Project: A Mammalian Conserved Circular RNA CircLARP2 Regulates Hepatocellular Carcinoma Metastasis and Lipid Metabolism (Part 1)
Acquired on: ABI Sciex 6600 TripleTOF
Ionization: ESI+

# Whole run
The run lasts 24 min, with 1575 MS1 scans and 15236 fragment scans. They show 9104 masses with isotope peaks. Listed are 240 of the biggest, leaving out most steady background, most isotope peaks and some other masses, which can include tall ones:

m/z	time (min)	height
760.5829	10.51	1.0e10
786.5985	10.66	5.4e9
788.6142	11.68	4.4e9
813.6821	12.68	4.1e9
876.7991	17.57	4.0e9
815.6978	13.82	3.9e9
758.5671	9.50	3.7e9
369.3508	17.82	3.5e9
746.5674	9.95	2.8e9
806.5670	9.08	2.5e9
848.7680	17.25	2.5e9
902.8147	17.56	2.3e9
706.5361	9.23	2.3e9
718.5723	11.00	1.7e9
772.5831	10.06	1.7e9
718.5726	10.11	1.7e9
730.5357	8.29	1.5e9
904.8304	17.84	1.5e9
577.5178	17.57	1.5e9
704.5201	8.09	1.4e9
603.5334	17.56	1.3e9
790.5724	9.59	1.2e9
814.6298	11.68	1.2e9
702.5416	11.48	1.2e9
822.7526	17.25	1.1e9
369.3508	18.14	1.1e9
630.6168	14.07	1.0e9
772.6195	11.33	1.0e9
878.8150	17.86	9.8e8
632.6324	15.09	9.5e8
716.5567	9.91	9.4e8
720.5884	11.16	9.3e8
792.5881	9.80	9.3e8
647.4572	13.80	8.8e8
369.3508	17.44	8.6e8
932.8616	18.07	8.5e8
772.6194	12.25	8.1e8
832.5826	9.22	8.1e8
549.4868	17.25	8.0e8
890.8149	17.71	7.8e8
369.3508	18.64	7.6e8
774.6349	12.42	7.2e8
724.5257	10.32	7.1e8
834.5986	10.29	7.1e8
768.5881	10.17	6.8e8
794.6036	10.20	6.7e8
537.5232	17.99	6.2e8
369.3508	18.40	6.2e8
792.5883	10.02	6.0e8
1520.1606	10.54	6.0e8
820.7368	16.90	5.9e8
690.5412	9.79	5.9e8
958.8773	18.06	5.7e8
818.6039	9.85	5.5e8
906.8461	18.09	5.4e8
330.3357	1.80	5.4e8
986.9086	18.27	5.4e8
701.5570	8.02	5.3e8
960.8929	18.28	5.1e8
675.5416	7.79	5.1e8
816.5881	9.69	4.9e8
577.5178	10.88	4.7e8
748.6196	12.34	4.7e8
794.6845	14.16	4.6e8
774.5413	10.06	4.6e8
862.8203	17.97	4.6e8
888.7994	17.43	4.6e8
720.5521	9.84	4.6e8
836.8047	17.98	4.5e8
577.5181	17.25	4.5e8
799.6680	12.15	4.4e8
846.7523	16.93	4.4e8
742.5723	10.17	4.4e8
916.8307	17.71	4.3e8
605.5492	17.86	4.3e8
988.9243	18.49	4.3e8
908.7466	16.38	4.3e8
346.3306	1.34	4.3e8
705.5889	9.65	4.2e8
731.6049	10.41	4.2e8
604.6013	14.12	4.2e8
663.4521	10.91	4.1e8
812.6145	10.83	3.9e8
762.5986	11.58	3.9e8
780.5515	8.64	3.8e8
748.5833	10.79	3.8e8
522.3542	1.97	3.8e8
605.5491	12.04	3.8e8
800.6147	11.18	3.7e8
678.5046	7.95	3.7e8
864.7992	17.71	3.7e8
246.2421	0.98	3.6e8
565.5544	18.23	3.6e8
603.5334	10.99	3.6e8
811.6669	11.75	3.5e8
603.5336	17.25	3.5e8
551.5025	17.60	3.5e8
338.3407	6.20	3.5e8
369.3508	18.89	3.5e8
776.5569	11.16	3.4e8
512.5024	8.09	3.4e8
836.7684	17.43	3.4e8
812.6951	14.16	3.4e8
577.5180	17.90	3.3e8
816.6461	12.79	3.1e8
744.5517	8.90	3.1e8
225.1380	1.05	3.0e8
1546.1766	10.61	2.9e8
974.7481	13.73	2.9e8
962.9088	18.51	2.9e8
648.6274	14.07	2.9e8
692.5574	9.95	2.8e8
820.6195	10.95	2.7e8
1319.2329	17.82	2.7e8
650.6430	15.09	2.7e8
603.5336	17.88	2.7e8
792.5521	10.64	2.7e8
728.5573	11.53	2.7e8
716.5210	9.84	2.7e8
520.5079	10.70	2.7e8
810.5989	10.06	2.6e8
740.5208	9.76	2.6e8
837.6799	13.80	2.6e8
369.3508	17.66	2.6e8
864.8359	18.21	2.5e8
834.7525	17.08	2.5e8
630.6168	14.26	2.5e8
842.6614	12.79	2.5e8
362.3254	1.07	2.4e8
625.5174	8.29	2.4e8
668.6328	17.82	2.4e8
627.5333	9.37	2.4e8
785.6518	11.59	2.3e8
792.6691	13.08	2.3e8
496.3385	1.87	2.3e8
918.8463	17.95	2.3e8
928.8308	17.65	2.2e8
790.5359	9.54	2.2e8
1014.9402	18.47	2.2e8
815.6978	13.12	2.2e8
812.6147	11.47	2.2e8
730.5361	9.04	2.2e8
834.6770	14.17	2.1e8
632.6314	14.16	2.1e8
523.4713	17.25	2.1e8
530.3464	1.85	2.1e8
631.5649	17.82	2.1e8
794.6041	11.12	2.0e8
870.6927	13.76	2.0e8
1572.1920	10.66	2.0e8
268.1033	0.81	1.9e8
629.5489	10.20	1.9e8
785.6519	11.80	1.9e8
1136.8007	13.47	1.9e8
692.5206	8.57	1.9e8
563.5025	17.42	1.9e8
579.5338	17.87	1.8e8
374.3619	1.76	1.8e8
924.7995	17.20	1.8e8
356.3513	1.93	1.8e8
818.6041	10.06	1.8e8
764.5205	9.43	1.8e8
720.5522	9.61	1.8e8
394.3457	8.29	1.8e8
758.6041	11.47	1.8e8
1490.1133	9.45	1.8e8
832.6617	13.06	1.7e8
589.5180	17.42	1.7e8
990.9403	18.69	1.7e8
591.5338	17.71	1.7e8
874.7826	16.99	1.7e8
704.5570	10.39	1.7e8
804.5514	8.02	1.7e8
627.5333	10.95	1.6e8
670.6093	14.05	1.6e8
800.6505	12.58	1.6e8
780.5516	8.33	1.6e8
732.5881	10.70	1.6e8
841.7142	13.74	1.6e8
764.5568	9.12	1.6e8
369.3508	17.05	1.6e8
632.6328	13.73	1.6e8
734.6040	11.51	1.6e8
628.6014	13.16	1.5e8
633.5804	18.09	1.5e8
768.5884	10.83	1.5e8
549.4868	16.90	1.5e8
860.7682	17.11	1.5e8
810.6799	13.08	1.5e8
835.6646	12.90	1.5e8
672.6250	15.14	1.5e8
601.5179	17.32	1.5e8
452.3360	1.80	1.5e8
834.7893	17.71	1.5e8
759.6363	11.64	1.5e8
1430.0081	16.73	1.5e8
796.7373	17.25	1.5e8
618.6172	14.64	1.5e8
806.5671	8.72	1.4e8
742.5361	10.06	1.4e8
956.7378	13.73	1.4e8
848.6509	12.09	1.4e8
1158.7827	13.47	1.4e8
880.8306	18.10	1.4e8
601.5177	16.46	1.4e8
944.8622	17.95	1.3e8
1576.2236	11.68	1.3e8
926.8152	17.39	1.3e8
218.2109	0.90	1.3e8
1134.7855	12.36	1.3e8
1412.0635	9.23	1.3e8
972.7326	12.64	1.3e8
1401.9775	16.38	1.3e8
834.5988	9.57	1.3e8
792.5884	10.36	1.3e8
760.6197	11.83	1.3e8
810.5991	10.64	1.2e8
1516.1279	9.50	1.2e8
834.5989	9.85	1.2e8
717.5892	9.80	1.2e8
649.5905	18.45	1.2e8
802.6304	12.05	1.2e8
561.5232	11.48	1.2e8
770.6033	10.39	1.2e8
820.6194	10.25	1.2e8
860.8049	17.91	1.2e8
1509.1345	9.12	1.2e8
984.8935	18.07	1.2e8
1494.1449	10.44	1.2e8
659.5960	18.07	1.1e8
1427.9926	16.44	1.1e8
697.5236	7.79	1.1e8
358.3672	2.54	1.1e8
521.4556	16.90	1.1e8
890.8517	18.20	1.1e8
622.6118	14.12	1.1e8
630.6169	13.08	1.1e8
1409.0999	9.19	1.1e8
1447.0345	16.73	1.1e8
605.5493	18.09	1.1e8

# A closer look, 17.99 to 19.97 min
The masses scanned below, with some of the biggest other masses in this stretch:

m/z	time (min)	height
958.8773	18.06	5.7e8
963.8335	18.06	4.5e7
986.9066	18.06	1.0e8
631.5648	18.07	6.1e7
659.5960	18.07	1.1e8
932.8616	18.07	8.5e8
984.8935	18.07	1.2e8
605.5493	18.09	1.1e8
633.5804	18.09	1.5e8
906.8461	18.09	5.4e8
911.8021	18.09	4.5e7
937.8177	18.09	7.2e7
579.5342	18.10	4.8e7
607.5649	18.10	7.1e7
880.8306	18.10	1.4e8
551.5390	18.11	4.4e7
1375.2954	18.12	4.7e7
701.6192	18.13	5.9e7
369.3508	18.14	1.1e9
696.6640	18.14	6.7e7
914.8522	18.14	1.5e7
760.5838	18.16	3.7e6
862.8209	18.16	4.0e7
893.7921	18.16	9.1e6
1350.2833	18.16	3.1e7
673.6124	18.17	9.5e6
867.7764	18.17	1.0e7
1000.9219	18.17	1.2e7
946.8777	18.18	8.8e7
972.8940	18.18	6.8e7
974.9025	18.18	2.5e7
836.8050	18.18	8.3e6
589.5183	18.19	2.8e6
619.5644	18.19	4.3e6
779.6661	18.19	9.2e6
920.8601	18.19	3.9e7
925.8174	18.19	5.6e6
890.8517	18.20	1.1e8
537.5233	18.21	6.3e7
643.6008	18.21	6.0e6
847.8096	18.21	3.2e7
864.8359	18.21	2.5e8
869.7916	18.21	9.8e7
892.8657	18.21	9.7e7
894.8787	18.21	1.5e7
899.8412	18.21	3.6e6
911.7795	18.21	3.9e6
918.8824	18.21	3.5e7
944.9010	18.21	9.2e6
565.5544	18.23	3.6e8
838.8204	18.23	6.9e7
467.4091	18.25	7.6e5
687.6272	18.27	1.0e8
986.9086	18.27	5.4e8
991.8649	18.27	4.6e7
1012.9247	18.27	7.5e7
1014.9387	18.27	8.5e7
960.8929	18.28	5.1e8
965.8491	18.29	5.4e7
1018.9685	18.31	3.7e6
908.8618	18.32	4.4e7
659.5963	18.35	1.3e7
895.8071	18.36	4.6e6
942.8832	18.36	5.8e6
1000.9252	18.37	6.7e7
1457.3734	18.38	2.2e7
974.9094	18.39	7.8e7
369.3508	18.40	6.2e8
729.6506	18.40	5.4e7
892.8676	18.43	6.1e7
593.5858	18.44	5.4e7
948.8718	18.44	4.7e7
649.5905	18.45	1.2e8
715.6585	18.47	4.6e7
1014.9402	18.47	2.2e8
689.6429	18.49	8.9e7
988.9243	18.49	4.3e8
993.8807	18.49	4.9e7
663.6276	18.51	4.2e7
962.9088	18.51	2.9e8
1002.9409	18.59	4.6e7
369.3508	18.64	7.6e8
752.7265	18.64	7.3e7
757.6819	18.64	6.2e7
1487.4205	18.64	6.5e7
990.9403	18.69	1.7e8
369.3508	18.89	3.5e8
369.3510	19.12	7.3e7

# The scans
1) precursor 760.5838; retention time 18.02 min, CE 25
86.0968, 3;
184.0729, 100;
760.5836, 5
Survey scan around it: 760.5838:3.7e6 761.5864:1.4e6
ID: Likely formula C42H82NO8P ([M+H]+, ion C42H83NO8P+). Confidence 0.94.
Assigned peaks:
- 184.0729 C5H15NO4P+
- 760.5836 C42H83NO8P+ precursor

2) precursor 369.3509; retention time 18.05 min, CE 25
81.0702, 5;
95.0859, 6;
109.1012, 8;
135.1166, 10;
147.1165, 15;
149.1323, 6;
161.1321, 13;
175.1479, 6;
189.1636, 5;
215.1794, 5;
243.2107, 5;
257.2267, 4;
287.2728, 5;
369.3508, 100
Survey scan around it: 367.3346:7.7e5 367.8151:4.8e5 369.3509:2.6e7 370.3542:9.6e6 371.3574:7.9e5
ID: Ion formula C27H45+; adduct and structure open. Confidence 1.00. Likely class: Steroids and steroid derivatives. Possibly formed in the source.
Assigned peaks:
- 81.0702 C6H9+
- 95.0859 C7H11+
- 109.1012 C8H13+
- 135.1166 C10H15+
- 147.1165 C11H15+
- 149.1323 C11H17+
- 161.1321 C12H17+
- 175.1479 C13H19+ (C14H26 lost)
- 189.1636 C14H21+ (C13H24 lost)
- 215.1794 C16H23+ (C11H22 lost)
- 243.2107 C18H27+ (C9H18 lost)
- 257.2267 C19H29+ (C8H16 lost)
- 287.2728 C21H35+ (C6H10 lost)
- 369.3508 C27H45+ precursor

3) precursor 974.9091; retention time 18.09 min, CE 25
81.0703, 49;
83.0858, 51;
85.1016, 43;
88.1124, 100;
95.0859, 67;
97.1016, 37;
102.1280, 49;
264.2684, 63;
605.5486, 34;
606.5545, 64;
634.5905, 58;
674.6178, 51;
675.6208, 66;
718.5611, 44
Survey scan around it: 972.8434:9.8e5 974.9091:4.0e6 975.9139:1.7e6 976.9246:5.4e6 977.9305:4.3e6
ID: Ion formula C62H120NO6+; adduct and structure open. Confidence 0.95. Likely class: Glycerolipids. A better scan would help confirm this.
Assigned peaks:
- 81.0703 C6H9+
- 83.0858 C6H11+
- 85.1016 C6H13+
- 95.0859 C7H11+
- 97.1016 C7H13+
- 264.2684 C18H34N+

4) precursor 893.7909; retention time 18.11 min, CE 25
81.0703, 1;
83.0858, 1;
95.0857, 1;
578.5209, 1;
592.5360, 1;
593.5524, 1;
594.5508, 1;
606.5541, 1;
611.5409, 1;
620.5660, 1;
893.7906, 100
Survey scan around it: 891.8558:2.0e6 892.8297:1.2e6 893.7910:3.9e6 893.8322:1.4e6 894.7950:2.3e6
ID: Tentative composition C57H106NaO5+. Another ion of the same compound would help confirm this.

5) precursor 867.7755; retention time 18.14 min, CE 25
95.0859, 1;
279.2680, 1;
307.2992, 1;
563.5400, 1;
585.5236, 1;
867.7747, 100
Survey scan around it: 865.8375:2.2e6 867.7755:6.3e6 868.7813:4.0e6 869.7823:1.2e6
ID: Tentative composition C55H104NaO5+.
Assigned peaks:
- 95.0859 C7H11+
- 279.2680 C19H35O+
- 307.2992 C21H39O+
- 563.5400 C37H71O3+
- 867.7747 C55H104NaO5+ precursor

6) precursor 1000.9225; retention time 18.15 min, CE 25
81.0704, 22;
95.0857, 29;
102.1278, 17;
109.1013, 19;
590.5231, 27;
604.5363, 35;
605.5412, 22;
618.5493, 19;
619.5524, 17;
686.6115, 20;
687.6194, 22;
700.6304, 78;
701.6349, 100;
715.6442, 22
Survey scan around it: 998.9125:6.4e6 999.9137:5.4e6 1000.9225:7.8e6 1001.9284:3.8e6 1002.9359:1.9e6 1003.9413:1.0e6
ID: Ion formula C64H122NO6+; adduct and structure open. A better scan would help confirm this.

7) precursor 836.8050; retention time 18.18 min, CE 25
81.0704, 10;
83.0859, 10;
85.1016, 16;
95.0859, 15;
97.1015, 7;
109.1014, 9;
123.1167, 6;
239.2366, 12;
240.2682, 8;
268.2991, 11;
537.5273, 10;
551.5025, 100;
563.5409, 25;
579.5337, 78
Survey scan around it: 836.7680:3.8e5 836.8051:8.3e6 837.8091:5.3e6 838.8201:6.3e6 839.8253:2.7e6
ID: Tentative composition C53H106NO5+.
Assigned peaks:
- 81.0704 C6H9+
- 83.0859 C6H11+
- 85.1016 C6H13+
- 95.0859 C7H11+
- 97.1015 C7H13+
- 109.1014 C8H13+
- 123.1167 C9H15+
- 239.2366 C16H31O+
- 240.2682 C16H34N+
- 268.2991 C18H38N+
- 551.5025 C35H67O4+
- 563.5409 C37H71O3+
- 579.5337 C37H71O4+

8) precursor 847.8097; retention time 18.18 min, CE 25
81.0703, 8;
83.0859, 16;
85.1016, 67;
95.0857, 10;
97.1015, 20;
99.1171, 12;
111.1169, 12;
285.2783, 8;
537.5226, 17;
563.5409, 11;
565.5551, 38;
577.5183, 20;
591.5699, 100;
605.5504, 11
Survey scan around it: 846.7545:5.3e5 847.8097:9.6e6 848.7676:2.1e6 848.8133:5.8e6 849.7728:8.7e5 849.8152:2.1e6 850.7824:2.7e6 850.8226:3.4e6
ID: Tentative composition C55H107O5+.
Assigned peaks:
- 81.0703 C6H9+
- 83.0859 C6H11+
- 85.1016 C6H13+
- 95.0857 C7H11+
- 97.1015 C7H13+
- 99.1171 C7H15+
- 111.1169 C8H15+
- 285.2783 C18H37O2+
- 563.5409 C37H71O3+
- 565.5551 C37H73O3+
- 577.5183 C37H69O4+
- 591.5699 C39H75O3+
- 605.5504 C39H73O4+

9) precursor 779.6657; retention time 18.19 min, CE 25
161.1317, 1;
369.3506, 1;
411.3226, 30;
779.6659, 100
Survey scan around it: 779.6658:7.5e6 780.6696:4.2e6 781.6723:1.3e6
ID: Likely the lipid CE 26:4 (C53H88O2, [M+Na]+). Another ion of the same compound would help confirm this. Confidence 0.80.
Assigned peaks:
- 411.3226 C26H44NaO2+
- 779.6659 C53H88NaO2+ precursor

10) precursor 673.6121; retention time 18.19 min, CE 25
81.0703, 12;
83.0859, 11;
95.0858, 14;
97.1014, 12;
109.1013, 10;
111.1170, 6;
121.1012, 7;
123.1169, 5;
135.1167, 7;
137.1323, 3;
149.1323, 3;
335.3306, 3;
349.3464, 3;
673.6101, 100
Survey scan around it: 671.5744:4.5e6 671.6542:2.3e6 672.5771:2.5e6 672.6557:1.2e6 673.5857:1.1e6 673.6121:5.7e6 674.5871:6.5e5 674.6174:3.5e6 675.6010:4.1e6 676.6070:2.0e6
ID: Tentative composition C44H81O4+.
Assigned peaks:
- 81.0703 C6H9+
- 83.0859 C6H11+
- 95.0858 C7H11+
- 97.1014 C7H13+
- 109.1013 C8H13+
- 111.1170 C8H15+
- 121.1012 C9H13+
- 123.1169 C9H15+
- 135.1167 C10H15+
- 137.1323 C10H17+
- 149.1323 C11H17+
- 335.3306 C23H43O+
- 349.3464 C24H45O+
- 673.6101 C44H81O4+ precursor

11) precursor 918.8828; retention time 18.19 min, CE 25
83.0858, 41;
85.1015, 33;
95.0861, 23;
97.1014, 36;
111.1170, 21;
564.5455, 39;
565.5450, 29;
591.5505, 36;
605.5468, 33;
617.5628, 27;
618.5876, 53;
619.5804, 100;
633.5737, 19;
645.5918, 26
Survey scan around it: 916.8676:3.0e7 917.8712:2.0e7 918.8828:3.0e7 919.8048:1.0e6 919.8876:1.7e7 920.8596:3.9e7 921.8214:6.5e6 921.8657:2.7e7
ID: Tentative composition C59H116NO5+.

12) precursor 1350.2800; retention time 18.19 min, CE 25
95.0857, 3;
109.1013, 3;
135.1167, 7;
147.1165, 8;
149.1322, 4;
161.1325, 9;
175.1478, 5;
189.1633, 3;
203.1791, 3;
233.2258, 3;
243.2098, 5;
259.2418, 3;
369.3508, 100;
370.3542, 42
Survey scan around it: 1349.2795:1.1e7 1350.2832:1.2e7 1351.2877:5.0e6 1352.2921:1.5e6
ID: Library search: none. No formula scored well. By mass alone: 161.1325 C12H17+, 147.1165 C11H15+, 135.1167 C10H15+.

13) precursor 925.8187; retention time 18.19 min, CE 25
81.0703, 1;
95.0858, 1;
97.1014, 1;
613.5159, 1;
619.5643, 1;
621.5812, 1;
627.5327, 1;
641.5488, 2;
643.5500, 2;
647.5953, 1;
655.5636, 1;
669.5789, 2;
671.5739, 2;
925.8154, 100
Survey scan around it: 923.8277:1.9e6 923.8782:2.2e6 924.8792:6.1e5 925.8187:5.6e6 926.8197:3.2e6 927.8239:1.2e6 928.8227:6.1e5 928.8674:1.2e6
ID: Ion formula C58H110NaO6+; adduct and structure open. Another ion of the same compound would help confirm this. Confidence 0.97.
Assigned peaks:
- 81.0703 C6H9+
- 95.0858 C7H11+
- 97.1014 C7H13+
- 613.5159 C38H70NaO4+
- 619.5643 C38H76NaO4+
- 627.5327 C39H72NaO4+
- 641.5488 C40H74NaO4+
- 647.5953 C40H80NaO4+
- 655.5636 C41H76NaO4+
- 669.5789 C42H78NaO4+
- 925.8154 C58H110NaO6+ precursor

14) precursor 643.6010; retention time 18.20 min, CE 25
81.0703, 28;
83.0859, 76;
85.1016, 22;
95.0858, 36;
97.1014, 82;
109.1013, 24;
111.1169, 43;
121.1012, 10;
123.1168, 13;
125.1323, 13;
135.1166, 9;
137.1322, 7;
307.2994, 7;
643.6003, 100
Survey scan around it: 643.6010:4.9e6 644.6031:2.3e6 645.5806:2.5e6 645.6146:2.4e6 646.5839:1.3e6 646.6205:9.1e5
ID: Tentative composition C43H79O3+. Confidence 0.80.
Assigned peaks:
- 81.0703 C6H9+
- 83.0859 C6H11+
- 85.1016 C6H13+
- 95.0858 C7H11+
- 97.1014 C7H13+
- 109.1013 C8H13+
- 111.1169 C8H15+
- 121.1012 C9H13+
- 123.1168 C9H15+
- 125.1323 C9H17+
- 135.1166 C10H15+
- 137.1322 C10H17+
- 307.2994 C21H39O+
- 643.6003 C43H79O3+ precursor

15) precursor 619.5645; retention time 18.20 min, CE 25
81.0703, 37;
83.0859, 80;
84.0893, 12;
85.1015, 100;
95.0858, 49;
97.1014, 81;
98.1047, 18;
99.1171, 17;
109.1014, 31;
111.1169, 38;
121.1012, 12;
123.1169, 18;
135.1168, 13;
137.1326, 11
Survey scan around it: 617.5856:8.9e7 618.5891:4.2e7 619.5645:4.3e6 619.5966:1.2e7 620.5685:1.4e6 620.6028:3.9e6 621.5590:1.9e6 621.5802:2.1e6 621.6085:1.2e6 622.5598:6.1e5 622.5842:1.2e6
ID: Likely formula C40H76O5 ([M+H-H2O]+, ion C40H75O4+). Confidence 0.89. Likely class: Glycerolipids. The spectrum may be mixed.
Assigned peaks:
- 81.0703 C6H9+
- 83.0859 C6H11+
- 85.1015 C6H13+
- 95.0858 C7H11+
- 97.1014 C7H13+
- 99.1171 C7H15+
- 109.1014 C8H13+
- 111.1169 C8H15+
- 121.1012 C9H13+
- 123.1169 C9H15+
- 135.1168 C10H15+
- 137.1326 C10H17+

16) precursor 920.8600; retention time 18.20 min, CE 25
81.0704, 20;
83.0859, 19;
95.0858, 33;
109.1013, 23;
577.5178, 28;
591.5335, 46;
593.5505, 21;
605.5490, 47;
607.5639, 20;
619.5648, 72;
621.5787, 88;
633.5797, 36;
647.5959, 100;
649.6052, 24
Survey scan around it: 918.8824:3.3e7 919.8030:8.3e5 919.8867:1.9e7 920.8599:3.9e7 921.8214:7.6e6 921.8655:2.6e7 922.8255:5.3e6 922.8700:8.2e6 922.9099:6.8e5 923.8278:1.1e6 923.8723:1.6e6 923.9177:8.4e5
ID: Lipid: TG 55:1 (C58H110O6, [M+NH4]+).
Assigned peaks:
- 81.0704 C6H9+
- 83.0859 C6H11+
- 95.0858 C7H11+
- 109.1013 C8H13+
- 577.5178 C37H69O4+
- 591.5335 C38H71O4+
- 593.5505 C38H73O4+
- 605.5490 C39H73O4+
- 619.5648 C40H75O4+
- 647.5959 C42H79O4+

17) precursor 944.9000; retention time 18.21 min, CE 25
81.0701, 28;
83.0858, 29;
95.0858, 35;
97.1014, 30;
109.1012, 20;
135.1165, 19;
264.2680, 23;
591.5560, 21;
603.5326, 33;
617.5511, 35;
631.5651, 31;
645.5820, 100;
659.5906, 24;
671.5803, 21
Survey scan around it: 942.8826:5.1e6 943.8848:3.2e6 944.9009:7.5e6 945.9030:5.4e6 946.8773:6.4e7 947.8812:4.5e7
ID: Ion formula C61H118NO5+; adduct and structure open. Confidence 0.90. Likely class: Glycerolipids. A better scan would help confirm this.
Assigned peaks:
- 81.0701 C6H9+
- 83.0858 C6H11+
- 95.0858 C7H11+
- 97.1014 C7H13+
- 109.1012 C8H13+
- 135.1165 C10H15+
- 264.2680 C18H34N+
- 617.5511 C40H73O4+
- 631.5651 C41H75O4+
- 645.5820 C42H77O4+

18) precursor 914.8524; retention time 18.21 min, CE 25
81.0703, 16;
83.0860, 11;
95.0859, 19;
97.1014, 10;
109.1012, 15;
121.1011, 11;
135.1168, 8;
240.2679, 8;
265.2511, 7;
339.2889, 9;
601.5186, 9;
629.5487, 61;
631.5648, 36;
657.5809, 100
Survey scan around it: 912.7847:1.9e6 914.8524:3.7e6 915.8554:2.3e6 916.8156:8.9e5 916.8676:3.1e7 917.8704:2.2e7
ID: Tentative composition C59H112NO5+.
Assigned peaks:
- 81.0703 C6H9+
- 83.0860 C6H11+
- 95.0859 C7H11+
- 97.1014 C7H13+
- 109.1012 C8H13+
- 121.1011 C9H13+
- 135.1168 C10H15+
- 240.2679 C16H34N+
- 339.2889 C21H39O3+
- 601.5186 C39H69O4+
- 631.5648 C41H75O4+
- 657.5809 C43H77O4+

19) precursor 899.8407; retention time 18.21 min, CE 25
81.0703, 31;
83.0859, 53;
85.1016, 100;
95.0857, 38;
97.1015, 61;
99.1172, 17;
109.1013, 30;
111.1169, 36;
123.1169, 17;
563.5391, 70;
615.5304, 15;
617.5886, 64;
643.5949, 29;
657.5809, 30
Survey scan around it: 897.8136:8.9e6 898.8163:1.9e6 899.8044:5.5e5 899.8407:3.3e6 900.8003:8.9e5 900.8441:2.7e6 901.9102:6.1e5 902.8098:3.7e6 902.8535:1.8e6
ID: Tentative composition C59H111O5+. Another ion of the same compound would help confirm this. Confidence 0.61.
Assigned peaks:
- 81.0703 C6H9+
- 83.0859 C6H11+
- 85.1016 C6H13+
- 95.0857 C7H11+
- 97.1015 C7H13+
- 99.1172 C7H15+
- 109.1013 C8H13+
- 111.1169 C8H15+
- 123.1169 C9H15+
- 563.5391 C37H71O3+
- 617.5886 C41H77O3+
- 657.5809 C43H77O4+

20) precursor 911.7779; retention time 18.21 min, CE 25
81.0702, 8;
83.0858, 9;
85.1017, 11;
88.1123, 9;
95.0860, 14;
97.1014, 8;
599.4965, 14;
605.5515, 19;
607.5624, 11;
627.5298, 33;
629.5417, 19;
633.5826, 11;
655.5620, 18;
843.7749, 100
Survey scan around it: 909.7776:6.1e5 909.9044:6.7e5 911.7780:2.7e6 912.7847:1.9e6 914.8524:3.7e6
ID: Tentative composition C57H108KO5+. Another ion of the same compound would help confirm this.

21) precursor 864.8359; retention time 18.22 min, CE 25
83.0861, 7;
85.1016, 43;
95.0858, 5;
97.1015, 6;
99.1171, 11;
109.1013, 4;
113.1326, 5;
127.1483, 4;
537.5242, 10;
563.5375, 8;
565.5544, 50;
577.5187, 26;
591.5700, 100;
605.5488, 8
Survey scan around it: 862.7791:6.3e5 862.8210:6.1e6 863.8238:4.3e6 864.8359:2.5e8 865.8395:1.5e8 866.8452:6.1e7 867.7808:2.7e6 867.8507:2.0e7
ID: Elutes with scan 8, and together they fit one molecule, C55H106O5, as [M+H]+ there and [M+NH4]+ here. The ion is then C55H110NO5+.
Assigned peaks:
- 83.0861 C6H11+
- 85.1016 C6H13+
- 95.0858 C7H11+
- 97.1015 C7H13+
- 99.1171 C7H15+
- 109.1013 C8H13+
- 113.1326 C8H17+
- 127.1483 C9H19+
- 537.5242 C35H69O3+
- 565.5544 C37H73O3+
- 591.5700 C39H75O3+

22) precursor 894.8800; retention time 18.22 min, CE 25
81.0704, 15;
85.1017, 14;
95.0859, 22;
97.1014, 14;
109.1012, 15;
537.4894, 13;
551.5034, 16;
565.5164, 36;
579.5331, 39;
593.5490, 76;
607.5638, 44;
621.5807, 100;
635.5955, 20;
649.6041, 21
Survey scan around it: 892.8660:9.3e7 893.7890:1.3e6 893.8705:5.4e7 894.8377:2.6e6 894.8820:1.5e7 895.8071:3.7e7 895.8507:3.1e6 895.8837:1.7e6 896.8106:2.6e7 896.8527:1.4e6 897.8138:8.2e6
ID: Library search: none. No formula scored well. By mass alone: 109.1012 C8H13+, 97.1014 C7H13+, 95.0859 C7H11+, 85.1017 C6H13+, 81.0704 C6H9+.

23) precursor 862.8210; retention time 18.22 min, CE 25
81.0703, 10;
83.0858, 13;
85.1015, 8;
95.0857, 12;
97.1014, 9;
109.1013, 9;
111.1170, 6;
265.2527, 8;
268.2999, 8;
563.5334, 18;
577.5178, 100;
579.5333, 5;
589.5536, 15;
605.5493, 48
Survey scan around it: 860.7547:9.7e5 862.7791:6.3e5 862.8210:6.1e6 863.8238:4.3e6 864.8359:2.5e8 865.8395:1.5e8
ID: Tentative composition C55H108NO5+.
Assigned peaks:
- 81.0703 C6H9+
- 83.0858 C6H11+
- 85.1015 C6H13+
- 95.0857 C7H11+
- 97.1014 C7H13+
- 109.1013 C8H13+
- 111.1170 C8H15+
- 265.2527 C18H33O+
- 268.2999 C18H38N+
- 577.5178 C37H69O4+
- 579.5333 C37H71O4+
- 605.5493 C39H73O4+

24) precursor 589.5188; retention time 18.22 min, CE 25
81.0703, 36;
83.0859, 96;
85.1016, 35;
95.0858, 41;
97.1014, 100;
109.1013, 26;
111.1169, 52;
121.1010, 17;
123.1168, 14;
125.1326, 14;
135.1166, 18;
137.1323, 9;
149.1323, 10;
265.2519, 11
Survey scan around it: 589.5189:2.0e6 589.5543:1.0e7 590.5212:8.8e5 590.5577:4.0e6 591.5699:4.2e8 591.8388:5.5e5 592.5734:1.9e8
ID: Tentative composition C38H69O4+. The spectrum may be mixed.
Assigned peaks:
- 81.0703 C6H9+
- 83.0859 C6H11+
- 85.1016 C6H13+
- 95.0858 C7H11+
- 97.1014 C7H13+
- 109.1013 C8H13+
- 111.1169 C8H15+
- 121.1010 C9H13+
- 123.1168 C9H15+
- 125.1326 C9H17+
- 135.1166 C10H15+
- 137.1323 C10H17+
- 149.1323 C11H17+
- 265.2519 C18H33O+

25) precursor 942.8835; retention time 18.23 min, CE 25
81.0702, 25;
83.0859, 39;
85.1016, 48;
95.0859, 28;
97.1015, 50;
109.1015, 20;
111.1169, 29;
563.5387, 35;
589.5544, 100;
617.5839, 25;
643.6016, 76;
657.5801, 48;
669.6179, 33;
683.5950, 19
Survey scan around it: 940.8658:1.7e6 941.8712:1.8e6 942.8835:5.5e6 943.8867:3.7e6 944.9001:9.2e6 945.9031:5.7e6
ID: Likely formula C61H112O5 ([M+NH4]+, ion C61H116NO5+). Confidence 0.77.
Assigned peaks:
- 81.0702 C6H9+
- 83.0859 C6H11+
- 85.1016 C6H13+
- 95.0859 C7H11+
- 97.1015 C7H13+
- 109.1015 C8H13+
- 111.1169 C8H15+
- 563.5387 C37H71O3+
- 589.5544 C39H73O3+
- 643.6016 C43H79O3+
- 669.6179 C45H81O3+

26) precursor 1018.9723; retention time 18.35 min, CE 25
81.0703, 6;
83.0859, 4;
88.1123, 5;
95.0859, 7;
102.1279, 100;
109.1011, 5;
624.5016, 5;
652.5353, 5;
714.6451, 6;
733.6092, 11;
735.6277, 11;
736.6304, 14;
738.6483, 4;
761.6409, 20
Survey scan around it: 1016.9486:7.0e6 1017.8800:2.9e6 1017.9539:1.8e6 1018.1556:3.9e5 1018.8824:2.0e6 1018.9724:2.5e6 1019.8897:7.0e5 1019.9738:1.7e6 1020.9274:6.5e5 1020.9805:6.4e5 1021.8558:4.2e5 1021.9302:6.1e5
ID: Tentative composition C65H128NO6+. The call may need more than this one scan. Confidence 0.63.
Assigned peaks:
- 81.0703 C6H9+
- 95.0859 C7H11+
- 109.1011 C8H13+

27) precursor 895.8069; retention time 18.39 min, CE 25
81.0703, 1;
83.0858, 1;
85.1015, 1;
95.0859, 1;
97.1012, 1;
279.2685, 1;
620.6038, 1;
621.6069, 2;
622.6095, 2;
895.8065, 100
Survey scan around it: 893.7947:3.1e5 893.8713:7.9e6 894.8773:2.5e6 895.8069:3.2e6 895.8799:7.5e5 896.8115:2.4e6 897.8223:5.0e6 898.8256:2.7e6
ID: Tentative composition C57H108NaO5+. Another ion of the same compound would help confirm this. Confidence 0.78.
Assigned peaks:
- 81.0703 C6H9+
- 83.0858 C6H11+
- 85.1015 C6H13+
- 95.0859 C7H11+
- 97.1012 C7H13+
- 279.2685 C19H35O+
- 895.8065 C57H108NaO5+ precursor

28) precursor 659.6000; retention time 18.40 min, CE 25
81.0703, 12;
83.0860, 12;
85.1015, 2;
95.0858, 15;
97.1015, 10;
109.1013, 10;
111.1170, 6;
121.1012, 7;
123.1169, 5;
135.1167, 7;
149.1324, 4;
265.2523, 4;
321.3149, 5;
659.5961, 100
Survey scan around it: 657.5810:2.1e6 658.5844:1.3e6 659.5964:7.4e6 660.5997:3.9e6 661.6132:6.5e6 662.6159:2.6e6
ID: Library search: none. No formula scored well. By mass alone: 149.1324 C11H17+, 135.1167 C10H15+, 123.1169 C9H15+, 121.1012 C9H13+, 111.1170 C8H15+, 109.1013 C8H13+, 97.1015 C7H13+, 95.0858 C7H11+, 85.1015 C6H13+, 83.0860 C6H11+, 81.0703 C6H9+.

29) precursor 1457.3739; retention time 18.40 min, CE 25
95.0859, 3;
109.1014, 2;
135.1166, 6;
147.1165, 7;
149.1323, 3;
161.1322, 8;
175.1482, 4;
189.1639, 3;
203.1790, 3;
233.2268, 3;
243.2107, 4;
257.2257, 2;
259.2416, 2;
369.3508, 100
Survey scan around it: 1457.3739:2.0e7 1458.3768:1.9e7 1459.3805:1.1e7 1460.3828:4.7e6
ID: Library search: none. No formula scored well. By mass alone: 161.1322 C12H17+, 147.1165 C11H15+, 135.1166 C10H15+.

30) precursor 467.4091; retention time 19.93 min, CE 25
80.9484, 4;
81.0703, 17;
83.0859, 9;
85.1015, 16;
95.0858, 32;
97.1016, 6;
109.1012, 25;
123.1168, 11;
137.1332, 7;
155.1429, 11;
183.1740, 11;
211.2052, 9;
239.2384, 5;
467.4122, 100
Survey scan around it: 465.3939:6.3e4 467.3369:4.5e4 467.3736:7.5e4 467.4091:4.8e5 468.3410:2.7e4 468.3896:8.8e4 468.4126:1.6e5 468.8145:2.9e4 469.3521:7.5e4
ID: Tentative composition C29H55O4+. Confidence 0.56.
Assigned peaks:
- 81.0703 C6H9+
- 83.0859 C6H11+
- 85.1015 C6H13+
- 95.0858 C7H11+
- 97.1016 C7H13+
- 109.1012 C8H13+
- 123.1168 C9H15+
- 137.1332 C10H17+
- 155.1429 C10H19O+
- 183.1740 C12H23O+
- 211.2052 C14H27O+
- 467.4122 C29H55O4+ precursor

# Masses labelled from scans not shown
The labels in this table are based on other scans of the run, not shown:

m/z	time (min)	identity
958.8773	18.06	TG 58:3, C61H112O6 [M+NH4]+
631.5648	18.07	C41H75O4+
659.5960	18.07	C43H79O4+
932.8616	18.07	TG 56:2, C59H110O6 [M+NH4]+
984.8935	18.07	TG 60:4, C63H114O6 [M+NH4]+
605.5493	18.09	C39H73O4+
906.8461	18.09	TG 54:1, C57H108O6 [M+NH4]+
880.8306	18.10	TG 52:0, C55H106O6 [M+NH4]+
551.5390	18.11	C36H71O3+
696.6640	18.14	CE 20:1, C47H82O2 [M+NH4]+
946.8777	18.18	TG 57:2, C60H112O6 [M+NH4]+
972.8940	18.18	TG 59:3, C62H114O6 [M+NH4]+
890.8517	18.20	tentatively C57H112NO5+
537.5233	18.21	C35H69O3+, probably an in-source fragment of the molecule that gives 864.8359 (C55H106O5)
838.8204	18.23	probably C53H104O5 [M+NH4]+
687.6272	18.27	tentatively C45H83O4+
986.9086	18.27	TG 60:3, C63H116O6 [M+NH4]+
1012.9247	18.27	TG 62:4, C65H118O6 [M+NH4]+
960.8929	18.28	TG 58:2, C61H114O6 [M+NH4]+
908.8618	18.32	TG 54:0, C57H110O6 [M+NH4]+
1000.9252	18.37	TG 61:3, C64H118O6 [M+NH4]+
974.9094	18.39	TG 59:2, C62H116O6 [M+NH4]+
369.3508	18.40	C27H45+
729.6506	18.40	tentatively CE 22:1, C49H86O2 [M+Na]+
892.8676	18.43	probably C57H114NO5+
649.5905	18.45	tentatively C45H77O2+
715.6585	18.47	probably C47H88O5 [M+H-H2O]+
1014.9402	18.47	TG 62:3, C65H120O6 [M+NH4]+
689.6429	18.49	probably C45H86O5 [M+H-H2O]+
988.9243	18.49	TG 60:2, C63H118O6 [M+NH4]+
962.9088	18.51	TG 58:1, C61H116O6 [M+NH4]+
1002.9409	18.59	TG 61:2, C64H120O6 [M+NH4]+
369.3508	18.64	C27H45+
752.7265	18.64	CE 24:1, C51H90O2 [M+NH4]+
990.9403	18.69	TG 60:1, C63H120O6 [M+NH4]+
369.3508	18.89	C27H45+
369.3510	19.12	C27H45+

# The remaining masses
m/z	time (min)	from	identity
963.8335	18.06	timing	probably [M+Na]+ of the molecule that gives 958.8773 (TG 58:3)
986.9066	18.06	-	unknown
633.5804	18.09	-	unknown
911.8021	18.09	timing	probably [M+Na]+ of the molecule that gives 906.8461 (TG 54:1)
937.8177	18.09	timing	probably [M+Na]+ of the molecule that gives 932.8616 (TG 56:2)
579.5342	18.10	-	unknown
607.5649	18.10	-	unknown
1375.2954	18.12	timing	probably [2M+NH4]+ of the molecule that gives 696.6640 (CE 20:1)
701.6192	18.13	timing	probably [M+Na]+ of the molecule that gives 696.6640 (CE 20:1)
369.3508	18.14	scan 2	C27H45+
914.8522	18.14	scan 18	tentatively C59H112NO5+
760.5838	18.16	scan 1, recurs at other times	probably C42H82NO8P [M+H]+ (perhaps background, or a peak's tail)
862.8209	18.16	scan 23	tentatively C55H108NO5+
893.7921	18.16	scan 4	tentatively C57H106NaO5+
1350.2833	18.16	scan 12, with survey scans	probably an isotope peak of 1349.2800
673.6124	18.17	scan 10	tentatively C44H81O4+
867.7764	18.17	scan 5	tentatively C55H104NaO5+
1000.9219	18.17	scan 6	probably C64H122NO6+
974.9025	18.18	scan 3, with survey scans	probably an isotope peak of 972.8940, and not the ion that its scan alone suggests
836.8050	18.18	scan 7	tentatively C53H106NO5+
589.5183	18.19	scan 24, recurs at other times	tentatively C38H69O4+ (the spectrum may be mixed) (perhaps background, or a peak's tail)
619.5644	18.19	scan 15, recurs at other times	probably C40H76O5 [M+H-H2O]+ (the spectrum may be mixed) (perhaps background, or a peak's tail)
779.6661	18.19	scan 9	likely CE 26:4, C53H88O2 [M+Na]+
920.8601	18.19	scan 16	TG 55:1, C58H110O6 [M+NH4]+
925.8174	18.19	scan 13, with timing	probably [M+Na]+ of the molecule that gives 920.8601 (TG 55:1)
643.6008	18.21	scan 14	tentatively C43H79O3+
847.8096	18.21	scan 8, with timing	probably [M+H]+ of the molecule that gives 864.8359 (C55H106O5)
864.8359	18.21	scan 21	probably C55H106O5 [M+NH4]+
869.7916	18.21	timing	probably [M+Na]+ of the molecule that gives 864.8359 (C55H106O5)
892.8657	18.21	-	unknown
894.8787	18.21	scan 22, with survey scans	probably an isotope peak of 892.8657
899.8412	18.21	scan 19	tentatively C59H111O5+
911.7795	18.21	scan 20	tentatively C57H108KO5+
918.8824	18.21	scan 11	tentatively C59H116NO5+
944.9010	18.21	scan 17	probably C61H118NO5+
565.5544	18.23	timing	probably an in-source fragment of the molecule that gives 864.8359 (C55H106O5)
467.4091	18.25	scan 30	tentatively C29H55O4+
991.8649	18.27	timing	probably [M+Na]+ of the molecule that gives 986.9086 (TG 60:3)
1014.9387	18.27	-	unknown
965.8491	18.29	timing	probably [M+Na]+ of the molecule that gives 960.8929 (TG 58:2)
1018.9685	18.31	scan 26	tentatively C65H128NO6+
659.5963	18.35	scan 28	unknown
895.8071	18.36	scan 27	tentatively C57H108NaO5+
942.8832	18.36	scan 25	probably C61H112O5 [M+NH4]+
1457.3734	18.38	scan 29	unknown
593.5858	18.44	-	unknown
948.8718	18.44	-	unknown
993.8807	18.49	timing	probably [M+Na]+ of the molecule that gives 988.9243 (TG 60:2)
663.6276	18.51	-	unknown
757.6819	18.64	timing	probably [M+Na]+ of the molecule that gives 752.7265 (CE 24:1)
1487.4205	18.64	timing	probably [2M+NH4]+ of the molecule that gives 752.7265 (CE 24:1)

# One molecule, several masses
- At 18.06 min, 2 masses probably come from one molecule, TG 58:3 (C61H112O6): 958.8773 [M+NH4]+ and 963.8335 [M+Na]+.
- At 18.07 min, 2 masses probably come from one molecule, TG 56:2 (C59H110O6): 932.8616 [M+NH4]+ and 937.8177 [M+Na]+.
- At 18.09 min, 2 masses probably come from one molecule, TG 54:1 (C57H108O6): 906.8461 [M+NH4]+ and 911.8021 [M+Na]+.
- At 18.14 min, 3 masses probably come from one molecule, CE 20:1 (C47H82O2): 696.6640 [M+NH4]+, 701.6192 [M+Na]+ and 1375.2954 [2M+NH4]+.
- At 18.19 min, 2 masses probably come from one molecule, TG 55:1 (C58H110O6): 920.8601 [M+NH4]+ and 925.8174 [M+Na]+.
- At 18.21 min, 5 masses probably come from one molecule, C55H106O5: 864.8359 [M+NH4]+, 847.8096 [M+H]+, 869.7916 [M+Na]+, 537.5233 fragment and 565.5544 fragment.
- At 18.27 min, 2 masses probably come from one molecule, TG 60:3 (C63H116O6): 986.9086 [M+NH4]+ and 991.8649 [M+Na]+.
- At 18.28 min, 2 masses probably come from one molecule, TG 58:2 (C61H114O6): 960.8929 [M+NH4]+ and 965.8491 [M+Na]+.
- At 18.49 min, 2 masses probably come from one molecule, TG 60:2 (C63H118O6): 988.9243 [M+NH4]+ and 993.8807 [M+Na]+.
- At 18.64 min, 3 masses probably come from one molecule, CE 24:1 (C51H90O2): 752.7265 [M+NH4]+, 757.6819 [M+Na]+ and 1487.4205 [2M+NH4]+.